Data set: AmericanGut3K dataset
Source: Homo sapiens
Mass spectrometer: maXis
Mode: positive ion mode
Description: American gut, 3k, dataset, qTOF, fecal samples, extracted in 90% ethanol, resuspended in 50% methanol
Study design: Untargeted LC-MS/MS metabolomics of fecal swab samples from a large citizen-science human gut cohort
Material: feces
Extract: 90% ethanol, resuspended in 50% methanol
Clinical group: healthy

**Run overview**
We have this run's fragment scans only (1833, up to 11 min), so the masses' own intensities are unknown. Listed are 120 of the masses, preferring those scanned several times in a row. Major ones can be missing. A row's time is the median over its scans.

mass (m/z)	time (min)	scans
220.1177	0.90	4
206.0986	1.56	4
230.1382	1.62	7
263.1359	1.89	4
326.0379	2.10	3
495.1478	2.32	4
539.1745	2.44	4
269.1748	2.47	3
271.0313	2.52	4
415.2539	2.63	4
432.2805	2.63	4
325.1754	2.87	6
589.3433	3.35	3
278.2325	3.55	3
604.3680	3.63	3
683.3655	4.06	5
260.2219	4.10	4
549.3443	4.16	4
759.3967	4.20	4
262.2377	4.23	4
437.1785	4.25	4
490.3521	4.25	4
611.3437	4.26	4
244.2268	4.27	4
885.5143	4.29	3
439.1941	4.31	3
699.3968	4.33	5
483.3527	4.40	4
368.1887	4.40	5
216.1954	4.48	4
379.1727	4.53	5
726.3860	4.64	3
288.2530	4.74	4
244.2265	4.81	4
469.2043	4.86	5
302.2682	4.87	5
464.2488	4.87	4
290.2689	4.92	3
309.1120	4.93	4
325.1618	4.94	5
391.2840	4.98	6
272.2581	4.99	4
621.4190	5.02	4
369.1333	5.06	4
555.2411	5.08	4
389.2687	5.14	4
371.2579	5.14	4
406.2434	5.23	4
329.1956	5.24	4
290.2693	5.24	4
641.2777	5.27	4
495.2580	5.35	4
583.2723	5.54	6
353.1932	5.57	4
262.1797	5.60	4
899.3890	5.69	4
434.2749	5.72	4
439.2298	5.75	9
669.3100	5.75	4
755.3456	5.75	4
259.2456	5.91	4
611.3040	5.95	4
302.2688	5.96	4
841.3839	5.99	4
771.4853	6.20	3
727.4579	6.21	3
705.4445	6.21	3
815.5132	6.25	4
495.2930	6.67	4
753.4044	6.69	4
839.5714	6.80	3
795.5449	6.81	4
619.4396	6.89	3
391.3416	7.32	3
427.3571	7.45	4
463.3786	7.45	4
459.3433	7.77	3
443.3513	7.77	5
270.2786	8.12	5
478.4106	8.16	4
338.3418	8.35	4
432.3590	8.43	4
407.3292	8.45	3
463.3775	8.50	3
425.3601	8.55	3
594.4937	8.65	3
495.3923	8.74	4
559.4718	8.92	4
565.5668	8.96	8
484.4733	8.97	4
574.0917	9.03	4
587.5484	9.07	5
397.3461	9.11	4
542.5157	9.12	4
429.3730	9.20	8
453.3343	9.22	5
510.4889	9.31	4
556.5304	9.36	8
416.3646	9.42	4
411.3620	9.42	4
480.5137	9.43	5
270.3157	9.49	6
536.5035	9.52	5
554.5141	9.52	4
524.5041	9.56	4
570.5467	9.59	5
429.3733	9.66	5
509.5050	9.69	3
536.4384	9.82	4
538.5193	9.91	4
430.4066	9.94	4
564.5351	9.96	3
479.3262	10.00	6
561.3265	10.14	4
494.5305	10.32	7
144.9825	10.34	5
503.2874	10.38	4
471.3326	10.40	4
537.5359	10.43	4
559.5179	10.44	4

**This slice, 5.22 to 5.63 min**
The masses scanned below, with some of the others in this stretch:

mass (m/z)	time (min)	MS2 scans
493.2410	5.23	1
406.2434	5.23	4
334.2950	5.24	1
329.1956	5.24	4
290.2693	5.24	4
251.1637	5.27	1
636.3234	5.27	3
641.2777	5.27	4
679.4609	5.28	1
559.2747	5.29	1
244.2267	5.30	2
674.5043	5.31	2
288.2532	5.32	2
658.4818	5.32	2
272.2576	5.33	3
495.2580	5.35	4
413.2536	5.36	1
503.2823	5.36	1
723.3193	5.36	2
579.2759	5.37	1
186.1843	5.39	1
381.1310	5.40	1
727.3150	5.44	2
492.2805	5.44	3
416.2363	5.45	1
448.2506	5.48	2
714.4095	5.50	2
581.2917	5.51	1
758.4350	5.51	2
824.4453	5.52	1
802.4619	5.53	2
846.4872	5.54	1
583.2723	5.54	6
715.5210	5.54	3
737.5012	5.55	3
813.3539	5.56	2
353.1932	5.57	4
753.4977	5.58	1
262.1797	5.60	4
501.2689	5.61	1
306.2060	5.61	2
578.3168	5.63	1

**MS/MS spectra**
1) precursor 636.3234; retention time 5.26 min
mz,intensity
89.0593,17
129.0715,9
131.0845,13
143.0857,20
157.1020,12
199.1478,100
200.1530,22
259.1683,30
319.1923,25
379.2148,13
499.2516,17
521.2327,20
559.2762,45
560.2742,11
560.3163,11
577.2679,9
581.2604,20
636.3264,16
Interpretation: Fragments with one fitting formula: 143.0857 C11H11+, 131.0845 C10H11+, 89.0593 C4H9O2+.

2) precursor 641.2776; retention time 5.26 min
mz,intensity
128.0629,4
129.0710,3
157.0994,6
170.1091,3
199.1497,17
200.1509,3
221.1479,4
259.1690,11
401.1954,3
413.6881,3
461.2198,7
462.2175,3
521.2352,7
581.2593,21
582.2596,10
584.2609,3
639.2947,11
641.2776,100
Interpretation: No confident match or formula.

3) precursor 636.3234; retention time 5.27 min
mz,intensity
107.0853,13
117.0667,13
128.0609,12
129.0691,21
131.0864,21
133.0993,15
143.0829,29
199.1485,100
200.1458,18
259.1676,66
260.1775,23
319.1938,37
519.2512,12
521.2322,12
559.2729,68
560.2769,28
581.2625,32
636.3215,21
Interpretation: Fragments with one fitting formula: 129.0691 C10H9+, 107.0853 C8H11+.

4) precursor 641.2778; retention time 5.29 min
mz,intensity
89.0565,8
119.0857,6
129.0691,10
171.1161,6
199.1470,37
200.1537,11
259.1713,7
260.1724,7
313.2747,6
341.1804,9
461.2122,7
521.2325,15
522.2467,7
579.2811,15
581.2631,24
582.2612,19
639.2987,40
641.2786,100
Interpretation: Losses from the precursor: C6H12O6 to 461.2122. Fragments with one fitting formula: 171.1161 C13H15+, 129.0691 C10H9+, 119.0857 C9H11+.

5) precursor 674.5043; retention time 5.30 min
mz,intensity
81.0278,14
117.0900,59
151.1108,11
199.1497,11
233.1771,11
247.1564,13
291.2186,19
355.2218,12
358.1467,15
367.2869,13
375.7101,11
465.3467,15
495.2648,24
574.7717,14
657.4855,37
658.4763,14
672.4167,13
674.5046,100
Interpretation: Composition C33H72NO12+; not identified further. A better scan would help confirm this.

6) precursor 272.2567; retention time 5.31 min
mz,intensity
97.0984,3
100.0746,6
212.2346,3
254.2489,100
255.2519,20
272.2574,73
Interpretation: Ion formula probably C16H34NO2+. A better scan would help confirm this.

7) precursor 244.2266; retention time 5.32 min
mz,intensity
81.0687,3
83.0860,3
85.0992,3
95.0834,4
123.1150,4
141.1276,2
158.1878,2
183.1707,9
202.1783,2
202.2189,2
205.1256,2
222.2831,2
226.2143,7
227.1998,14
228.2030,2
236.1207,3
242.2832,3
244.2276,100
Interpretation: [M+H]+ of C14H29NO2; probably N-lauroylethanolamine, CCCCCCCCCCCC(=O)NCCO or a near isomer.

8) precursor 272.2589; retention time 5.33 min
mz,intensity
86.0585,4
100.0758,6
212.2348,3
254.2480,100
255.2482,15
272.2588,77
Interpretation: Ion formula probably C16H34NO2+. A better scan would help confirm this. Estimated probability 0.85.
Peaks: 272.2588 C16H34NO2+ precursor; 254.2480 C16H32NO+ loss of H2O; 100.0758 C5H10NO+

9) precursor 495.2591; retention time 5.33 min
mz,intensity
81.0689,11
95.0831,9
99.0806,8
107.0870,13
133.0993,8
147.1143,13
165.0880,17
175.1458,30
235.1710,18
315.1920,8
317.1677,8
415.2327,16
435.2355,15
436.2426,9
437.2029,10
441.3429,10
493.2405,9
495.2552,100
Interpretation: Ion formula probably C26H39O9+.

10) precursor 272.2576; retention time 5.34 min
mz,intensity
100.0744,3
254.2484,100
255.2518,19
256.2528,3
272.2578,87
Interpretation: Ion C16H34NO2+, likely [M+H]+ of C16H33NO2; structure open. Estimated probability 0.79.
Peaks: 272.2578 C16H34NO2+ precursor; 254.2484 C16H32NO+ loss of H2O
Structure candidates for C16H33NO2 [M+H]+, most likely first: CCCCCCCCCCCCN1CCOC(O)C1 (in silico) 0.11; something else 0.89

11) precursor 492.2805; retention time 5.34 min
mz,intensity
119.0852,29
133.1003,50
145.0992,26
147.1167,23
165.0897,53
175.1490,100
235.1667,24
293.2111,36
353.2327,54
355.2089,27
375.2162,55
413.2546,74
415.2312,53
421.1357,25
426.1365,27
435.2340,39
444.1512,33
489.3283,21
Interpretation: Ion C23H42NO10+, likely [M+NH4]+ of C23H38O10; structure open.

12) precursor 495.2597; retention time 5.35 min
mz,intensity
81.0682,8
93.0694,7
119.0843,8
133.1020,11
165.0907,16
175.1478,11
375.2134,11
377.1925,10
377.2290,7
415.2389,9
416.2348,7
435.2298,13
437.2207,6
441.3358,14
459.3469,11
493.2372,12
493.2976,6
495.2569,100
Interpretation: Ion formula probably C24H40NaO9+. A better scan would help confirm this.

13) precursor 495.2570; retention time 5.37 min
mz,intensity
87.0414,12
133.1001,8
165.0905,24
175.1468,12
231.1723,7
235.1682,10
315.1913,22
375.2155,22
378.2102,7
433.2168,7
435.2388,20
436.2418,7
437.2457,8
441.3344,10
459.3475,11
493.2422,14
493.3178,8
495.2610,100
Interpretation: Candidate ion formulas, none certain: C24H40NaO9+ 0.10. Losses from the precursor: C6H12O6 to 315.1913. Fragments with one fitting formula: 133.1001 C10H13+.

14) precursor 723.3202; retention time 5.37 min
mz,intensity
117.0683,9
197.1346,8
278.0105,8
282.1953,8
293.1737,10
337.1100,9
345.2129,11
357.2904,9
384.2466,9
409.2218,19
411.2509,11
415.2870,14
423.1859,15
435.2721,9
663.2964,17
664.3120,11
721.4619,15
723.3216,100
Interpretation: Ion formula probably C34H52NaO15+. A better scan would help confirm this. Estimated probability 0.79.
Peaks: 723.3216 C34H52NaO15+ precursor; 663.2964 C32H48NaO13+ loss of C2H4O2; 423.1859 C18H31O11+; 409.2218 C22H33O7+; 293.1737 C17H25O4+

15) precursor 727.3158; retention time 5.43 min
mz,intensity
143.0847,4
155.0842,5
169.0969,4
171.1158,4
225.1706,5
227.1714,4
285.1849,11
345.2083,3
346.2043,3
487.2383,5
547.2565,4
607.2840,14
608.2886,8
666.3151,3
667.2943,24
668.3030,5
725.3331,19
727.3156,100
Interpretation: Ion formula probably C33H52NaO16+. Another ion of the same compound would help confirm this.

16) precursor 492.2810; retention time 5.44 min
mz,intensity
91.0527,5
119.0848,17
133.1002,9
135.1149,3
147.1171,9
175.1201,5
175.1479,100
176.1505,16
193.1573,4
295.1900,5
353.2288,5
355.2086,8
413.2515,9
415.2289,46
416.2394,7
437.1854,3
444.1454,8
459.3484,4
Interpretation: Ion C23H42NO10+, likely [M+NH4]+ of C23H38O10; structure open. Estimated probability 0.84. Class: Carboxylic acids and derivatives.
Peaks: 415.2289 C21H35O8+ loss of C2H7NO2; 413.2515 C22H37O7+ loss of CH5NO3; 355.2086 C19H31O6+; 353.2288 C20H33O5+; 295.1900 C17H27O4+; 193.1573 C13H21O+; 175.1479 C13H19+; 147.1171 C11H15+; 133.1002 C10H13+; 119.0848 C9H11+
Structure candidates for C23H38O10 [M+NH4]+, most likely first: (4,6,7,9-tetraacetyloxy-5-propyldecan-2-yl) acetate, CCCC(C(CC(C)OC(C)=O)OC(C)=O)C(OC(C)=O)C(CC(C)OC(C)=O)OC(C)=O 0.09; CCCC(CC(CC(CC(CC(C)OC(C)=O)OC(C)=O)OC(C)=O)OC(C)=O)OC(C)=O (in silico) 0.05; something else 0.86

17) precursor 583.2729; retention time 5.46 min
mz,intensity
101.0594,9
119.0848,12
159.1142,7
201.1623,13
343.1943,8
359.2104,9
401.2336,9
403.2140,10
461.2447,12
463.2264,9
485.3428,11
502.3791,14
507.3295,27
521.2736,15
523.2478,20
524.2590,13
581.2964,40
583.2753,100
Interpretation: Ion formula probably C29H43O12+. A better scan would help confirm this.

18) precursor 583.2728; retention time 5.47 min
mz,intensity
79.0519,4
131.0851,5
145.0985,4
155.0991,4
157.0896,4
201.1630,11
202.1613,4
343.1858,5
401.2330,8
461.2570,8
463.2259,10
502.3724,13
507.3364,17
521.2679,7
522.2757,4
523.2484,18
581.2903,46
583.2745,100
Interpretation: Ion formula probably C27H44NaO12+. A better scan would help confirm this.

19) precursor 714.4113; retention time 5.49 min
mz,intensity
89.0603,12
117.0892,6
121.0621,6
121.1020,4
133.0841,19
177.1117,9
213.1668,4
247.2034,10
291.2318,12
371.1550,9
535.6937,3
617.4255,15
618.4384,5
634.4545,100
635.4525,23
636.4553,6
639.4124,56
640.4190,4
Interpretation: Losses from the precursor: SO3 to 634.4545. Fragments with one fitting formula: 89.0603 C4H9O2+.

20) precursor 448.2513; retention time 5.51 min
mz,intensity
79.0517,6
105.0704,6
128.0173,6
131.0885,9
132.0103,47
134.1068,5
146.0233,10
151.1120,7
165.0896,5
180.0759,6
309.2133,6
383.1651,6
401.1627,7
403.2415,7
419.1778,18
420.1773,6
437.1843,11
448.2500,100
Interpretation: Fragments with one fitting formula: 151.1120 C10H15O+, 105.0704 C8H9+.

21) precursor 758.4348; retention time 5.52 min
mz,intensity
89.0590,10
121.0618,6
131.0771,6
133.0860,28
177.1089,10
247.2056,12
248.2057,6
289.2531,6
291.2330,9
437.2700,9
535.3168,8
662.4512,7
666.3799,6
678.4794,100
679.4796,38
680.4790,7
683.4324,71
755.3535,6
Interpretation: Losses from the precursor: SO3 to 678.4794. Fragments with one fitting formula: 133.0860 C6H13O3+, 89.0590 C4H9O2+.

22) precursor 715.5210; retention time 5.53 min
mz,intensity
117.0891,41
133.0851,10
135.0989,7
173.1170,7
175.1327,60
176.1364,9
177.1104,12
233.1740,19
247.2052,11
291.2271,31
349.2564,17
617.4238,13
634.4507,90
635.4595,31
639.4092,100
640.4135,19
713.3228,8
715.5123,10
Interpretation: Ion formula probably C36H75O13+. A better scan would help confirm this.

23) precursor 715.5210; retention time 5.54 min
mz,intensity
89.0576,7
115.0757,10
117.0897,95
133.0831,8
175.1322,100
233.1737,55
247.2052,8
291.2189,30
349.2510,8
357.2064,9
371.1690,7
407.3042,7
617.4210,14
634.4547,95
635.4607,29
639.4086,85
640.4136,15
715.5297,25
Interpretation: Likely PPG (12), CC(O)COC(C)COC(C)COC(C)COC(C)COC(C)COC(C)COC(C)COC(C)COC(C)COC(C)COC(C)CO (C36H74O13, [M+H]+). Estimated probability 0.83. Class: Organooxygen compounds.
Peaks: 617.4210 C33H61O10+; 371.1690 C18H27O8+; 357.2064 C22H29O4+; 349.2510 C25H33O+; 247.2052 C17H27O+; 233.1737 C12H25O4+; 175.1322 C9H19O3+; 117.0897 C6H13O2+; 115.0757 C6H11O2+
Structure candidates for C36H74O13 [M+H]+, most likely first: PPG (12), CC(O)COC(C)COC(C)COC(C)COC(C)COC(C)COC(C)COC(C)COC(C)COC(C)COC(C)COC(C)CO 0.83; something else 0.17

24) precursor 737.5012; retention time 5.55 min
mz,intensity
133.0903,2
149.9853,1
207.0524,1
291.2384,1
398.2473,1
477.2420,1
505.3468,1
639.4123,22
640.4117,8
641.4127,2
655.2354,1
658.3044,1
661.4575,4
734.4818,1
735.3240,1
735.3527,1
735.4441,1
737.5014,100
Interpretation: Elutes with scan 23, and the two masses fit one molecule, C36H74O13, as [M+H]+ there and [M+Na]+ here. So this ion is probably C36H74NaO13+.

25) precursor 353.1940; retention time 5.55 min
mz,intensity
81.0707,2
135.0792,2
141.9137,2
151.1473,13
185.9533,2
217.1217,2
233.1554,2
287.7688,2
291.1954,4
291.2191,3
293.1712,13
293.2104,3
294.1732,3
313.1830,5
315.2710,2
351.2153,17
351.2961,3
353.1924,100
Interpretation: Composition C17H30NaO6+; not identified further. A better scan would help confirm this.

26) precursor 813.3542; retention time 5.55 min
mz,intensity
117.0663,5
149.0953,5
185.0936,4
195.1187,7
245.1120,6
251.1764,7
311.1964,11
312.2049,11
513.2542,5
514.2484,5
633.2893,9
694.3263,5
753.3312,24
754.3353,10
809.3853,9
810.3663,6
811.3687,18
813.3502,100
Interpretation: Losses from the precursor: C2H4O2 to 753.3312, C6H12O6 to 633.2893.

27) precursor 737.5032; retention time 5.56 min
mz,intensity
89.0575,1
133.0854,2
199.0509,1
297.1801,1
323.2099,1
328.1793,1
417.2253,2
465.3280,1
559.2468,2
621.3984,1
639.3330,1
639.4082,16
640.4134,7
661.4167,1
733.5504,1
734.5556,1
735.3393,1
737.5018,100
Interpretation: Elutes with scan 23, and together they fit one molecule, C36H74O13, as [M+H]+ there and [M+Na]+ here. Tentatively PPG (12), CC(O)COC(C)COC(C)COC(C)COC(C)COC(C)COC(C)COC(C)COC(C)COC(C)COC(C)COC(C)CO or a related isomer (C36H74O13, [M+Na]+). Another ion of the same compound would help confirm this. Estimated probability 0.54.
Peaks: 737.5018 C36H74NaO13+ precursor; 133.0854 C6H13O3+

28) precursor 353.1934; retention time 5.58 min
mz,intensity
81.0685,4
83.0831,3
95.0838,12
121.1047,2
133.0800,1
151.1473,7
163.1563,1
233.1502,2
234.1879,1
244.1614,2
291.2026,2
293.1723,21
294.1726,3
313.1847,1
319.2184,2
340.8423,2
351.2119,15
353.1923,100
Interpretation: Composition C17H30NaO6+; not identified further. A better scan would help confirm this. Estimated probability 0.91.
Peaks: 353.1923 C17H30NaO6+ precursor; 293.1723 C15H26NaO4+ loss of C2H4O2; 233.1502 C13H22NaO2+; 151.1473 C11H19+

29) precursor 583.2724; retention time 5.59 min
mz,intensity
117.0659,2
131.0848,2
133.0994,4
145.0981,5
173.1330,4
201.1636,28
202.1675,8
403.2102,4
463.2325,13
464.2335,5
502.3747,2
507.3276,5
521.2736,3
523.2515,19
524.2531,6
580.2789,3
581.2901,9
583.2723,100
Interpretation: Ion formula probably C27H44NaO12+. A better scan would help confirm this. Estimated probability 0.79.
Peaks: 583.2723 C27H44NaO12+ precursor; 521.2736 C26H42NaO9+ loss of CH2O3; 463.2325 C25H35O8+; 403.2102 C21H32NaO6+; 201.1636 C15H21+; 173.1330 C13H17+; 131.0848 C10H11+

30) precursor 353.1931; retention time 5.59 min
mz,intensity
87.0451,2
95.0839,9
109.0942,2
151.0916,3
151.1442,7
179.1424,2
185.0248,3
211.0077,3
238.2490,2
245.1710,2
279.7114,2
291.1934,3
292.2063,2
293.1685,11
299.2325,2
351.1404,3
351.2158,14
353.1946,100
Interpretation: Ion formula probably C17H30NaO6+. A better scan would help confirm this.

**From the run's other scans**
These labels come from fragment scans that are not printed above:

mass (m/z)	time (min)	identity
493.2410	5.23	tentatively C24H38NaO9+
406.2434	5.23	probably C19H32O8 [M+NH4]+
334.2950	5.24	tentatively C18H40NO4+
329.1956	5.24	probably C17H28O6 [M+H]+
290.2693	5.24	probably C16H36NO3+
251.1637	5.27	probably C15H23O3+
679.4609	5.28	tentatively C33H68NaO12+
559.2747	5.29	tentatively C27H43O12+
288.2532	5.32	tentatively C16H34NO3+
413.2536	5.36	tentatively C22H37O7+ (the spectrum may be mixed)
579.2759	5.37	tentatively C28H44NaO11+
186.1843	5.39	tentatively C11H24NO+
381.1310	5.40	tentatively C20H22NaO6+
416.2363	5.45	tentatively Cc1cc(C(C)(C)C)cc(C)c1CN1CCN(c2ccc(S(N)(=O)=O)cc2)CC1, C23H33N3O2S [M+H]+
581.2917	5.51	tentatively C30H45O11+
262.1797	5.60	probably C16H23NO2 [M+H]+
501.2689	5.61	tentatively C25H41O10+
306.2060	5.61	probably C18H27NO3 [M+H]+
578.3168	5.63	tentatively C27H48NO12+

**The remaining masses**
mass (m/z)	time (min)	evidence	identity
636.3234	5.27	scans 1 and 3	no label
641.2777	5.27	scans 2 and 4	no label
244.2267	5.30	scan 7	likely N-lauroylethanolamine or an isomer, C14H29NO2 [M+H]+
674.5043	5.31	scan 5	probably C33H72NO12+
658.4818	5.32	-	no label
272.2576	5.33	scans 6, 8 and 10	probably C16H33NO2 [M+H]+
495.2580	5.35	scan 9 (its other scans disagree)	tentatively C26H39O9+
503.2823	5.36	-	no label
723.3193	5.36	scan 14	tentatively C34H52NaO15+
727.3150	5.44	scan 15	tentatively C33H52NaO16+
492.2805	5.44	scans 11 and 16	probably C23H38O10 [M+NH4]+
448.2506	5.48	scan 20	no label
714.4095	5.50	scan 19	no label
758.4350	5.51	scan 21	no label
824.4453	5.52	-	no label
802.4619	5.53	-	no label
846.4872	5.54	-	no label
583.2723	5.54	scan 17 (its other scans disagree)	tentatively C29H43O12+
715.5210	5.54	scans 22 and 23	likely PPG (12), C36H74O13 [M+H]+, usually a lab contaminant
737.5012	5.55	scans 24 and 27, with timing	probably [M+Na]+ of the molecule that gives 715.5210 (likely PPG (12)), usually a lab contaminant
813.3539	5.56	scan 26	no label
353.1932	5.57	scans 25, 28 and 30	probably C17H30NaO6+
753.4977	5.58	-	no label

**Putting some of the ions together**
- At 5.54 min, 2 masses probably come from one molecule, likely PPG (12) (C36H74O13), usually a lab contaminant: 715.5210 [M+H]+ and 737.5012 [M+Na]+.